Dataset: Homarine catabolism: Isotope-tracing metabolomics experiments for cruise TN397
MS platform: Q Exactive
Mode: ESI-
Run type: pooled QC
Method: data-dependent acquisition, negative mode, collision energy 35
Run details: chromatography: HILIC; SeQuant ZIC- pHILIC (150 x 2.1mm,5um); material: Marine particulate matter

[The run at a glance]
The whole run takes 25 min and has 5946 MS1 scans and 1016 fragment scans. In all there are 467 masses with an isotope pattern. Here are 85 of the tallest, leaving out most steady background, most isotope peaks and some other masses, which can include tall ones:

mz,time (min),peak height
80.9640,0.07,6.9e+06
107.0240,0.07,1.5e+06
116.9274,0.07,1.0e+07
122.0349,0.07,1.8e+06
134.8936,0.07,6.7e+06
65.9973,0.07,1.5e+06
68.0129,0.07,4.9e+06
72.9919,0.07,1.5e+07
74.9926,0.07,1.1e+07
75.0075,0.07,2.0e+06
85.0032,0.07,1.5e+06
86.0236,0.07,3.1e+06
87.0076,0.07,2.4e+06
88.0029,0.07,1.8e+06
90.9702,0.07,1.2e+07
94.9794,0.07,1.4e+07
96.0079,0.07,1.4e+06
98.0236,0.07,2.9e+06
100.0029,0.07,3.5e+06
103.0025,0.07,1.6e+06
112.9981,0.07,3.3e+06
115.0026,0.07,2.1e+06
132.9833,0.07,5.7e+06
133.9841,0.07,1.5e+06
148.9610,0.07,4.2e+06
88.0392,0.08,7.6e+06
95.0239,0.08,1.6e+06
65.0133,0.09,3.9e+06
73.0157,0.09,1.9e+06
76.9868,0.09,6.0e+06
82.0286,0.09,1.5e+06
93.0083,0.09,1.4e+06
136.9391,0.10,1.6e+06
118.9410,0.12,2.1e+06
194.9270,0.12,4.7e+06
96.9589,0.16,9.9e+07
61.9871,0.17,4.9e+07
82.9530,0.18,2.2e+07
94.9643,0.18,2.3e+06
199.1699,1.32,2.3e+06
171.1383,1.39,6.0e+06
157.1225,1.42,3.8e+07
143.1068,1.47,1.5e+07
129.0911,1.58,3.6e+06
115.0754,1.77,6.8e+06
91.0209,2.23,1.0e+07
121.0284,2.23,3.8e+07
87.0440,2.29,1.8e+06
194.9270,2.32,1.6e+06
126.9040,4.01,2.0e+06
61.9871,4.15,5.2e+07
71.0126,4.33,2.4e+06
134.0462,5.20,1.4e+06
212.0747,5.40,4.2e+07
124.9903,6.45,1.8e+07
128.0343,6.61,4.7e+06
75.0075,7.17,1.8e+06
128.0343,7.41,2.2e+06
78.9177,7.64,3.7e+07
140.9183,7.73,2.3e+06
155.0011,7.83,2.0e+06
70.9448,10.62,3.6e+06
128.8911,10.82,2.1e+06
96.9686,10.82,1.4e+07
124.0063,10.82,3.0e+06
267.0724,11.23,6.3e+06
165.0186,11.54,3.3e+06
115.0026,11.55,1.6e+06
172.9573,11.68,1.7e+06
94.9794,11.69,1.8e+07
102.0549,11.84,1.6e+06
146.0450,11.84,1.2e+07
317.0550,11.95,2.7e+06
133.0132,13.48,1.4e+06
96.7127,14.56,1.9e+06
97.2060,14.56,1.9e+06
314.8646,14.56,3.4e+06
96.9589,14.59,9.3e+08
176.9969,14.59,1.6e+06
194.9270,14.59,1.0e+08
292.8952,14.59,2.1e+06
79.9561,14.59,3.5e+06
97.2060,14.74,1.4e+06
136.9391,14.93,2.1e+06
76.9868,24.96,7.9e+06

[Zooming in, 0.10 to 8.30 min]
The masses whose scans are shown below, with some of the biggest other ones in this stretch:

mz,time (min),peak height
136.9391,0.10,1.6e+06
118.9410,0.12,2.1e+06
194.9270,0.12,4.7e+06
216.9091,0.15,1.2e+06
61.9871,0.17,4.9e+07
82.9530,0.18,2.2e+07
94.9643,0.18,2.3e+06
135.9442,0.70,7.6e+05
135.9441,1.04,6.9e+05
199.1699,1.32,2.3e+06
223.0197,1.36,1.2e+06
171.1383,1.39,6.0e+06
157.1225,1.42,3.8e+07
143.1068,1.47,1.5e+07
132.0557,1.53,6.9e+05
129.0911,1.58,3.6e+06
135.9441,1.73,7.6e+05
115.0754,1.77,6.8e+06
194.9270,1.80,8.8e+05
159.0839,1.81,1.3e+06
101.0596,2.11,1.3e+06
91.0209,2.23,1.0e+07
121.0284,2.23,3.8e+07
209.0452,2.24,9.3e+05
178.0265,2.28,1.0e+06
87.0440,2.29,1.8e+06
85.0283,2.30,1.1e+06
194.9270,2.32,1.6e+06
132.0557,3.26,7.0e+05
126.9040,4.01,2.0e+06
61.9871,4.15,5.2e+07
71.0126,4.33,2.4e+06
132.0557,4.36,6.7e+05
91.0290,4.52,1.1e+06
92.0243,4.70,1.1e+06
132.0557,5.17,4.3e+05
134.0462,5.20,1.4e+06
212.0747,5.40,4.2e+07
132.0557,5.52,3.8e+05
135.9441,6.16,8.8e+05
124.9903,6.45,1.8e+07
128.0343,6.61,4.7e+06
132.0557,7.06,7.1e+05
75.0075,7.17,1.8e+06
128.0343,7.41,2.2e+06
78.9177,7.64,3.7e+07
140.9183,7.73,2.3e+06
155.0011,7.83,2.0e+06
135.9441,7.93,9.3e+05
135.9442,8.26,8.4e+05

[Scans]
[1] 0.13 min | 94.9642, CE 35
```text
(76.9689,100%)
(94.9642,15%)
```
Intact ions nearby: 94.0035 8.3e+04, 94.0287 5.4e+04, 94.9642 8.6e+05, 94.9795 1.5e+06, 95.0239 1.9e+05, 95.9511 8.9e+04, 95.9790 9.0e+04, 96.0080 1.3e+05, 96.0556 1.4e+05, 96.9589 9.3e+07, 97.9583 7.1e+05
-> Likely inorganic or metal-containing ion. Estimated probability 0.80. The spectrum may be mixed.

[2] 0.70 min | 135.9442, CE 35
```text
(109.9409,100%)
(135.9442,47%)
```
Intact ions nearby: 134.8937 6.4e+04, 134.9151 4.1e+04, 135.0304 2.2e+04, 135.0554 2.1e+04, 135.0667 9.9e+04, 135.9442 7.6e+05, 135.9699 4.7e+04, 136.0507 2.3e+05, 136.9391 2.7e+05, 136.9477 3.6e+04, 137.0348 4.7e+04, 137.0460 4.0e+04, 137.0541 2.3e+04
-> Likely inorganic or metal-containing ion. Estimated probability 0.65.

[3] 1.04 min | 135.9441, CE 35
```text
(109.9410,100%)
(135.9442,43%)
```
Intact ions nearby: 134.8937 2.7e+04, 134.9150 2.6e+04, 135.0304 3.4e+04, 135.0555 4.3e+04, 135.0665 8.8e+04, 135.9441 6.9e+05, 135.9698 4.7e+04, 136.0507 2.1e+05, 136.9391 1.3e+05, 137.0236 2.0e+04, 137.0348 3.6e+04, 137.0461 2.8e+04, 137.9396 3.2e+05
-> Likely inorganic or metal-containing ion. Estimated probability 0.65.

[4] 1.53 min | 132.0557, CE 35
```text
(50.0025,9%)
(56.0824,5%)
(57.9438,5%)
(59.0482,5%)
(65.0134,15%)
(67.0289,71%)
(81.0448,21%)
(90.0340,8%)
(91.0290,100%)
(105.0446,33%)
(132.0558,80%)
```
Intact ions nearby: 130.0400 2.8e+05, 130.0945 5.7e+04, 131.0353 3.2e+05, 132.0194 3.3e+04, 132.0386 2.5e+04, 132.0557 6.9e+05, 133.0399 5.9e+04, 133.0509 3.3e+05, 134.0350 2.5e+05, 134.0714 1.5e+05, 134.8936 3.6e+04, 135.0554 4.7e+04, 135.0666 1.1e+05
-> Ion formula probably C7H6N3-. The call may need more than this one scan. Estimated probability 0.75.
Peak assignments: 50.0025 C3N- loss of C4H6N2 | 65.0134 C3HN2- loss of C4H5N | 67.0289 C3H3N2- loss of C4H3N | 90.0340 C6H4N- loss of CH2N2 | 91.0290 C5H3N2- loss of C2H3N | 105.0446 C6H5N2- loss of HCN | 132.0558 C7H6N3- (precursor)

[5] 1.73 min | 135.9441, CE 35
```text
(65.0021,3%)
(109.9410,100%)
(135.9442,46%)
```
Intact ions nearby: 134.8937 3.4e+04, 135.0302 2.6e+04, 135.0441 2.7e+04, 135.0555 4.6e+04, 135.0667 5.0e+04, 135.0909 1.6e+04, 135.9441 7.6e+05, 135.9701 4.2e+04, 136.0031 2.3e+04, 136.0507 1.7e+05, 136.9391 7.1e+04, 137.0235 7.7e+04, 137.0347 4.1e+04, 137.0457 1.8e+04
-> Likely inorganic or metal-containing ion. Estimated probability 0.65.

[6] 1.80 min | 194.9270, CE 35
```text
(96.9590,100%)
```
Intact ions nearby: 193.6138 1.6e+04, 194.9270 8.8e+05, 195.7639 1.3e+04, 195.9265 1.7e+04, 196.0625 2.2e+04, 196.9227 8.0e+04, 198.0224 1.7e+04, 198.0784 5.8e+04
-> Likely inorganic or metal-containing ion. Estimated probability 0.65.

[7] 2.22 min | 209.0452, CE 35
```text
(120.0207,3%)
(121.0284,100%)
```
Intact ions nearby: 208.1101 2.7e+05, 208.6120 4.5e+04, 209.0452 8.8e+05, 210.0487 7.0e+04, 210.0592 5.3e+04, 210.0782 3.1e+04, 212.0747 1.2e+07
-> [M-H]- of C10H10O5; best candidate, uncertain: 4-[(2-hydroxyethoxy)carbonyl]benzoic acid, O=C(O)c1ccc(C(=O)OCCO)cc1. Estimated probability 0.51. Class: Benzene and substituted derivatives.
Structure candidates for C10H10O5 [M-H]-, most likely first: 4-[(2-hydroxyethoxy)carbonyl]benzoic acid, O=C(O)c1ccc(C(=O)OCCO)cc1: 0.51 | none of these: 0.49
Peak assignments: 121.0284 C7H5O2- loss of C3H4O3

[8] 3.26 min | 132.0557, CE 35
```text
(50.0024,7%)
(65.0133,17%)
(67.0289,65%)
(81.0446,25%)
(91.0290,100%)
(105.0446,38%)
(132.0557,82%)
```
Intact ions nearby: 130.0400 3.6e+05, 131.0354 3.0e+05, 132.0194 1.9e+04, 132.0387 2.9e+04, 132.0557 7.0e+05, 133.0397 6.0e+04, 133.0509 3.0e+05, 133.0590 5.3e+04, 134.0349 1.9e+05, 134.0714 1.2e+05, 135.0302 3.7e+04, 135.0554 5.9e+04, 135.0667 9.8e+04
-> Ion formula probably C7H6N3-. The call may need more than this one scan. Estimated probability 0.76.
Peak assignments: 50.0024 C3N- loss of C4H6N2 | 65.0133 C3HN2- loss of C4H5N | 67.0289 C3H3N2- loss of C4H3N | 91.0290 C5H3N2- loss of C2H3N | 105.0446 C6H5N2- loss of HCN | 132.0557 C7H6N3- (precursor)

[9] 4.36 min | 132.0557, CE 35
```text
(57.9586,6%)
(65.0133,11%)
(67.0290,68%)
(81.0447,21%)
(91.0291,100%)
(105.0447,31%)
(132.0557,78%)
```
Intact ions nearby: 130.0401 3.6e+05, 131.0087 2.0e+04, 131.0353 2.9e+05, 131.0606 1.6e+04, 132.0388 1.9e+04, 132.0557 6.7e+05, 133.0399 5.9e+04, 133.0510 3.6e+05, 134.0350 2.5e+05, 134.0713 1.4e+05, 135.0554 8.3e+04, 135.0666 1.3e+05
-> Ion C7H6N3-, likely [M-H]- of C7H7N3; structure open. This scan alone may not settle the call. Estimated probability 0.91.
Structure candidates for C7H7N3 [M-H]-, most likely first: imidazo[1,2-a]pyridin-5-amine, Nc1cccc2nccn12: 0.08 | 1-(1H-pyrrol-2-yl)imidazole, c1c[nH]c(-n2ccnc2)c1: 0.08 | 1-(1H-pyrrol-3-yl)imidazole, c1cn(-c2cc[nH]c2)cn1: 0.03 | none of these: 0.81
Peak assignments: 65.0133 C3HN2- loss of C4H5N | 67.0290 C3H3N2- loss of C4H3N | 91.0291 C5H3N2- loss of C2H3N | 105.0447 C6H5N2- loss of HCN | 132.0557 C7H6N3- (precursor)

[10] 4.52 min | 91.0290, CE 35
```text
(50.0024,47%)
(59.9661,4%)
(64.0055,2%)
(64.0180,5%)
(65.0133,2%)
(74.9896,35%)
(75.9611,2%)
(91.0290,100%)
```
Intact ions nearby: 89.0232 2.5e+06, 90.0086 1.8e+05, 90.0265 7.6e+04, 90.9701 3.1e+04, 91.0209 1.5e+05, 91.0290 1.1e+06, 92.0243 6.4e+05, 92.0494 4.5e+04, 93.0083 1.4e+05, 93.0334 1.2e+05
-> Ion C5H3N2-, likely [M-H]- of C5H4N2; structure open. This scan alone may not settle the call. Estimated probability 0.91.
Structure candidates for C5H4N2 [M-H]-, most likely first: Pyrrole-2-carbonitrile, N#Cc1ccc[nH]1: 0.31 | 1H-pyrrole-3-carbonitrile, N#Cc1cc[nH]c1: 0.05 | pent-2-enedinitrile, N#CC=CCC#N: 0.03 | none of these: 0.61
Peak assignments: 50.0024 C3N- loss of C2H3N | 64.0180 C4H2N- loss of HCN | 65.0133 C3HN2- loss of C2H2 | 91.0290 C5H3N2- (precursor)

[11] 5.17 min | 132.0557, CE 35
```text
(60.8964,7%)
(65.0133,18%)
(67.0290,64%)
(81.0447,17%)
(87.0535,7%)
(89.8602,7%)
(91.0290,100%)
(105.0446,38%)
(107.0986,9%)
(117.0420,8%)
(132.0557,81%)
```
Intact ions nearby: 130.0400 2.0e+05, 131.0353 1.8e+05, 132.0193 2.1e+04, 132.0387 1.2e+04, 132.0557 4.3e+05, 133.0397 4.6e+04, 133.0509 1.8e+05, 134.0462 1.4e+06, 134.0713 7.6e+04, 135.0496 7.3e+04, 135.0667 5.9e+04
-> Ion formula probably C7H6N3-. The call may need more than this one scan. Estimated probability 0.73.
Peak assignments: 65.0133 C3HN2- loss of C4H5N | 67.0290 C3H3N2- loss of C4H3N | 91.0290 C5H3N2- loss of C2H3N | 105.0446 C6H5N2- loss of HCN | 132.0557 C7H6N3- (precursor)

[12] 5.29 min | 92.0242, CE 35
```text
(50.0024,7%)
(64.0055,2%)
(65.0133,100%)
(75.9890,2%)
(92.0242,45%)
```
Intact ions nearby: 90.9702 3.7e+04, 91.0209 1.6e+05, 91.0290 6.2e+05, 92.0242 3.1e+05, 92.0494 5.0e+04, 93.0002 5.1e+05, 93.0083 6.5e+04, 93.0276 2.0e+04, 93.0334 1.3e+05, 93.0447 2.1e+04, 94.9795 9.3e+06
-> Ion C4H2N3-, likely [M-H]- of C4H3N3; structure open. This scan alone may not settle the call. Estimated probability 0.92.
Peak assignments: 50.0024 C3N- loss of CH2N2 | 65.0133 C3HN2- loss of HCN | 92.0242 C4H2N3- (precursor)

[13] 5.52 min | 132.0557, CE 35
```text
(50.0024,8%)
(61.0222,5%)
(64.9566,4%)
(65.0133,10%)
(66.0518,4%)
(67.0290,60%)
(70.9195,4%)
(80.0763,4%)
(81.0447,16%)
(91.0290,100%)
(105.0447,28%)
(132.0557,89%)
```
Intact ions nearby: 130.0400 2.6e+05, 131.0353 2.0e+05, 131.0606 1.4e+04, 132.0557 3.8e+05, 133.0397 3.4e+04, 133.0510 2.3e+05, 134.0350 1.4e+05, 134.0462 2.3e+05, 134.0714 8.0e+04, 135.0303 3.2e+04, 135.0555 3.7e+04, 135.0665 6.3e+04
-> Ion formula probably C7H6N3-. The call may need more than this one scan. Estimated probability 0.69.
Peak assignments: 50.0024 C3N- loss of C4H6N2 | 65.0133 C3HN2- loss of C4H5N | 67.0290 C3H3N2- loss of C4H3N | 91.0290 C5H3N2- loss of C2H3N | 105.0447 C6H5N2- loss of HCN | 132.0557 C7H6N3- (precursor)

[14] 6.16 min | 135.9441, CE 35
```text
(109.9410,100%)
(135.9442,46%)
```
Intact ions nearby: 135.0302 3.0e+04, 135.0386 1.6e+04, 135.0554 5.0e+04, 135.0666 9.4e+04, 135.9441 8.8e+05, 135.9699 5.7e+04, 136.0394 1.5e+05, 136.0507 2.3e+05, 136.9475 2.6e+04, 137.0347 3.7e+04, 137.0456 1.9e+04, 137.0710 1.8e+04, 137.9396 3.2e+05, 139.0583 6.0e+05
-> Likely inorganic or metal-containing ion. Estimated probability 0.65.

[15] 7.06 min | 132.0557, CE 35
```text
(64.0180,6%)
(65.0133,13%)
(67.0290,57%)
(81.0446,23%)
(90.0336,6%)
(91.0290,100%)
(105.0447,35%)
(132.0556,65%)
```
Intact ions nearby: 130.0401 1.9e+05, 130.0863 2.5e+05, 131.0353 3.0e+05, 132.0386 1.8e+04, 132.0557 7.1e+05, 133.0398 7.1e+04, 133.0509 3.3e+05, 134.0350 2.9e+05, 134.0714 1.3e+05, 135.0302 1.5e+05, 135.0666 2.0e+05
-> Ion formula probably C7H6N3-. The call may need more than this one scan. Estimated probability 0.77.
Peak assignments: 64.0180 C4H2N- loss of C3H4N2 | 65.0133 C3HN2- loss of C4H5N | 67.0290 C3H3N2- loss of C4H3N | 90.0336 C6H4N- loss of CH2N2 | 91.0290 C5H3N2- loss of C2H3N | 105.0447 C6H5N2- loss of HCN | 132.0556 C7H6N3- (precursor)

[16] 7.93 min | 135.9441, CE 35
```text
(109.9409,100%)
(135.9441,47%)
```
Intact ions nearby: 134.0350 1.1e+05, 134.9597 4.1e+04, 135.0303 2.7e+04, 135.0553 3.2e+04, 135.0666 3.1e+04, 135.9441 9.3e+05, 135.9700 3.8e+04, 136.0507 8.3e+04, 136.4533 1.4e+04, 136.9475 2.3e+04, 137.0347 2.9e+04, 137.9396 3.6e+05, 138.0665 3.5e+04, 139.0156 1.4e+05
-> Likely inorganic or metal-containing ion. Estimated probability 0.65.

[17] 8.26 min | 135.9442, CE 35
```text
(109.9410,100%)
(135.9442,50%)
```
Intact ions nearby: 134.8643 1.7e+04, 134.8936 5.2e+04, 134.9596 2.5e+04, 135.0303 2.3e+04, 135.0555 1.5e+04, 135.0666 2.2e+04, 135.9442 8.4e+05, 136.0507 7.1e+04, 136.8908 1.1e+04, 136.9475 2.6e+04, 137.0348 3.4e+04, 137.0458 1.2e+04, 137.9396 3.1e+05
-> Likely inorganic or metal-containing ion. Estimated probability 0.65.

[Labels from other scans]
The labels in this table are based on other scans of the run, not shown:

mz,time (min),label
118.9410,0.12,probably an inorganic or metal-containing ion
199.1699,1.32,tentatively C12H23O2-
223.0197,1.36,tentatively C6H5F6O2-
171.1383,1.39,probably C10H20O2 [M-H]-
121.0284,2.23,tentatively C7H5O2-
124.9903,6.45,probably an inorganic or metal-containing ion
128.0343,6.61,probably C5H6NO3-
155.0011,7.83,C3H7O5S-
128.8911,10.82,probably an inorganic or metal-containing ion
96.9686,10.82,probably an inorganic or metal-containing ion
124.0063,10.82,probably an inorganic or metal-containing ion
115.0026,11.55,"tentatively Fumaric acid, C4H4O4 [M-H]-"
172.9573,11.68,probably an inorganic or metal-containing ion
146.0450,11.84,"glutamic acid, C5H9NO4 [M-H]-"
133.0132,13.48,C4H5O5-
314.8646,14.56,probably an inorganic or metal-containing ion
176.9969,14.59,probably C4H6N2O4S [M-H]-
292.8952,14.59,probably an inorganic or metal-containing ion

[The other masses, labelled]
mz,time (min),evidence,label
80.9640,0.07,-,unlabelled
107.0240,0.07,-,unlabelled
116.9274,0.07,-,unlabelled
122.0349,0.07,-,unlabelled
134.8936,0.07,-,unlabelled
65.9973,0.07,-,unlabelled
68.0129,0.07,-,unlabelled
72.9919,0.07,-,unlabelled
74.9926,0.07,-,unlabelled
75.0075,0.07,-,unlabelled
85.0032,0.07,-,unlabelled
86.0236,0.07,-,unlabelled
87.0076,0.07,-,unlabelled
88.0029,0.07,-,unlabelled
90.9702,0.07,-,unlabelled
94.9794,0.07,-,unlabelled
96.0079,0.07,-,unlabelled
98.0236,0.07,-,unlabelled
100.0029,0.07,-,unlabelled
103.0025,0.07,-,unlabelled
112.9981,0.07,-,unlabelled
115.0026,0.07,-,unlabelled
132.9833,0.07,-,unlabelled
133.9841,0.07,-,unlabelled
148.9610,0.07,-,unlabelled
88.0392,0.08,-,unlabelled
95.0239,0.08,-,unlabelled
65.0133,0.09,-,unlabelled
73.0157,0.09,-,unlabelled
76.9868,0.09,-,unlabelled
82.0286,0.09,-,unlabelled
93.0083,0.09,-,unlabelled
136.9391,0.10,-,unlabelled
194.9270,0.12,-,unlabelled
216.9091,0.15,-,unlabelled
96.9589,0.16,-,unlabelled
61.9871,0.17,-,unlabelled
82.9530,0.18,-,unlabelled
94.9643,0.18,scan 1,probably an inorganic or metal-containing ion
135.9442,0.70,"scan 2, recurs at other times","probably an inorganic or metal-containing ion (perhaps background, or a peak's tail)"
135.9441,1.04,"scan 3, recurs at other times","probably an inorganic or metal-containing ion (perhaps background, or a peak's tail)"
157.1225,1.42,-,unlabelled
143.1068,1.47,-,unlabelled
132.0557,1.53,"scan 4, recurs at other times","tentatively C7H6N3- (perhaps background, or a peak's tail)"
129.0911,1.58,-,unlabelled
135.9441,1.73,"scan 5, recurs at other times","probably an inorganic or metal-containing ion (perhaps background, or a peak's tail)"
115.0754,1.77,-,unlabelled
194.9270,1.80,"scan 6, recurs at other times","probably an inorganic or metal-containing ion (perhaps background, or a peak's tail)"
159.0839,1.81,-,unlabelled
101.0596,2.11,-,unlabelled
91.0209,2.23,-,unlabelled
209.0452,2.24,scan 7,"tentatively 4-[(2-hydroxyethoxy)carbonyl]benzoic acid, C10H10O5 [M-H]-, usually a lab contaminant"
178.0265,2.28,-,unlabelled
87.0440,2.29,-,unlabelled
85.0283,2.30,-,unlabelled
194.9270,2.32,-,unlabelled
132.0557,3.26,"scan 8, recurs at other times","tentatively C7H6N3- (perhaps background, or a peak's tail)"
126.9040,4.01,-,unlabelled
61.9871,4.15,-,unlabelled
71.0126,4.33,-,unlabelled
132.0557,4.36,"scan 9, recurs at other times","probably C7H7N3 [M-H]- (perhaps background, or a peak's tail)"
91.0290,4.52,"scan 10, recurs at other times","probably C5H4N2 [M-H]- (perhaps background, or a peak's tail)"
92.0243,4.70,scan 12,probably C4H3N3 [M-H]-
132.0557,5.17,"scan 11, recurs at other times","tentatively C7H6N3- (perhaps background, or a peak's tail)"
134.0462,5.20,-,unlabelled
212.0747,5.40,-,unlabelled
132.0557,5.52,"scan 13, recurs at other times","tentatively C7H6N3- (perhaps background, or a peak's tail)"
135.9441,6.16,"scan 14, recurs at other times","probably an inorganic or metal-containing ion (perhaps background, or a peak's tail)"
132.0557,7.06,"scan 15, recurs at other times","tentatively C7H6N3- (perhaps background, or a peak's tail)"
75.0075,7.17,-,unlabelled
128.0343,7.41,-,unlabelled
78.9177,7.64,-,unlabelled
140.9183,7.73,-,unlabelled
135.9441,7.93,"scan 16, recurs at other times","probably an inorganic or metal-containing ion (perhaps background, or a peak's tail)"
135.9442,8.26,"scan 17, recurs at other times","probably an inorganic or metal-containing ion (perhaps background, or a peak's tail)"
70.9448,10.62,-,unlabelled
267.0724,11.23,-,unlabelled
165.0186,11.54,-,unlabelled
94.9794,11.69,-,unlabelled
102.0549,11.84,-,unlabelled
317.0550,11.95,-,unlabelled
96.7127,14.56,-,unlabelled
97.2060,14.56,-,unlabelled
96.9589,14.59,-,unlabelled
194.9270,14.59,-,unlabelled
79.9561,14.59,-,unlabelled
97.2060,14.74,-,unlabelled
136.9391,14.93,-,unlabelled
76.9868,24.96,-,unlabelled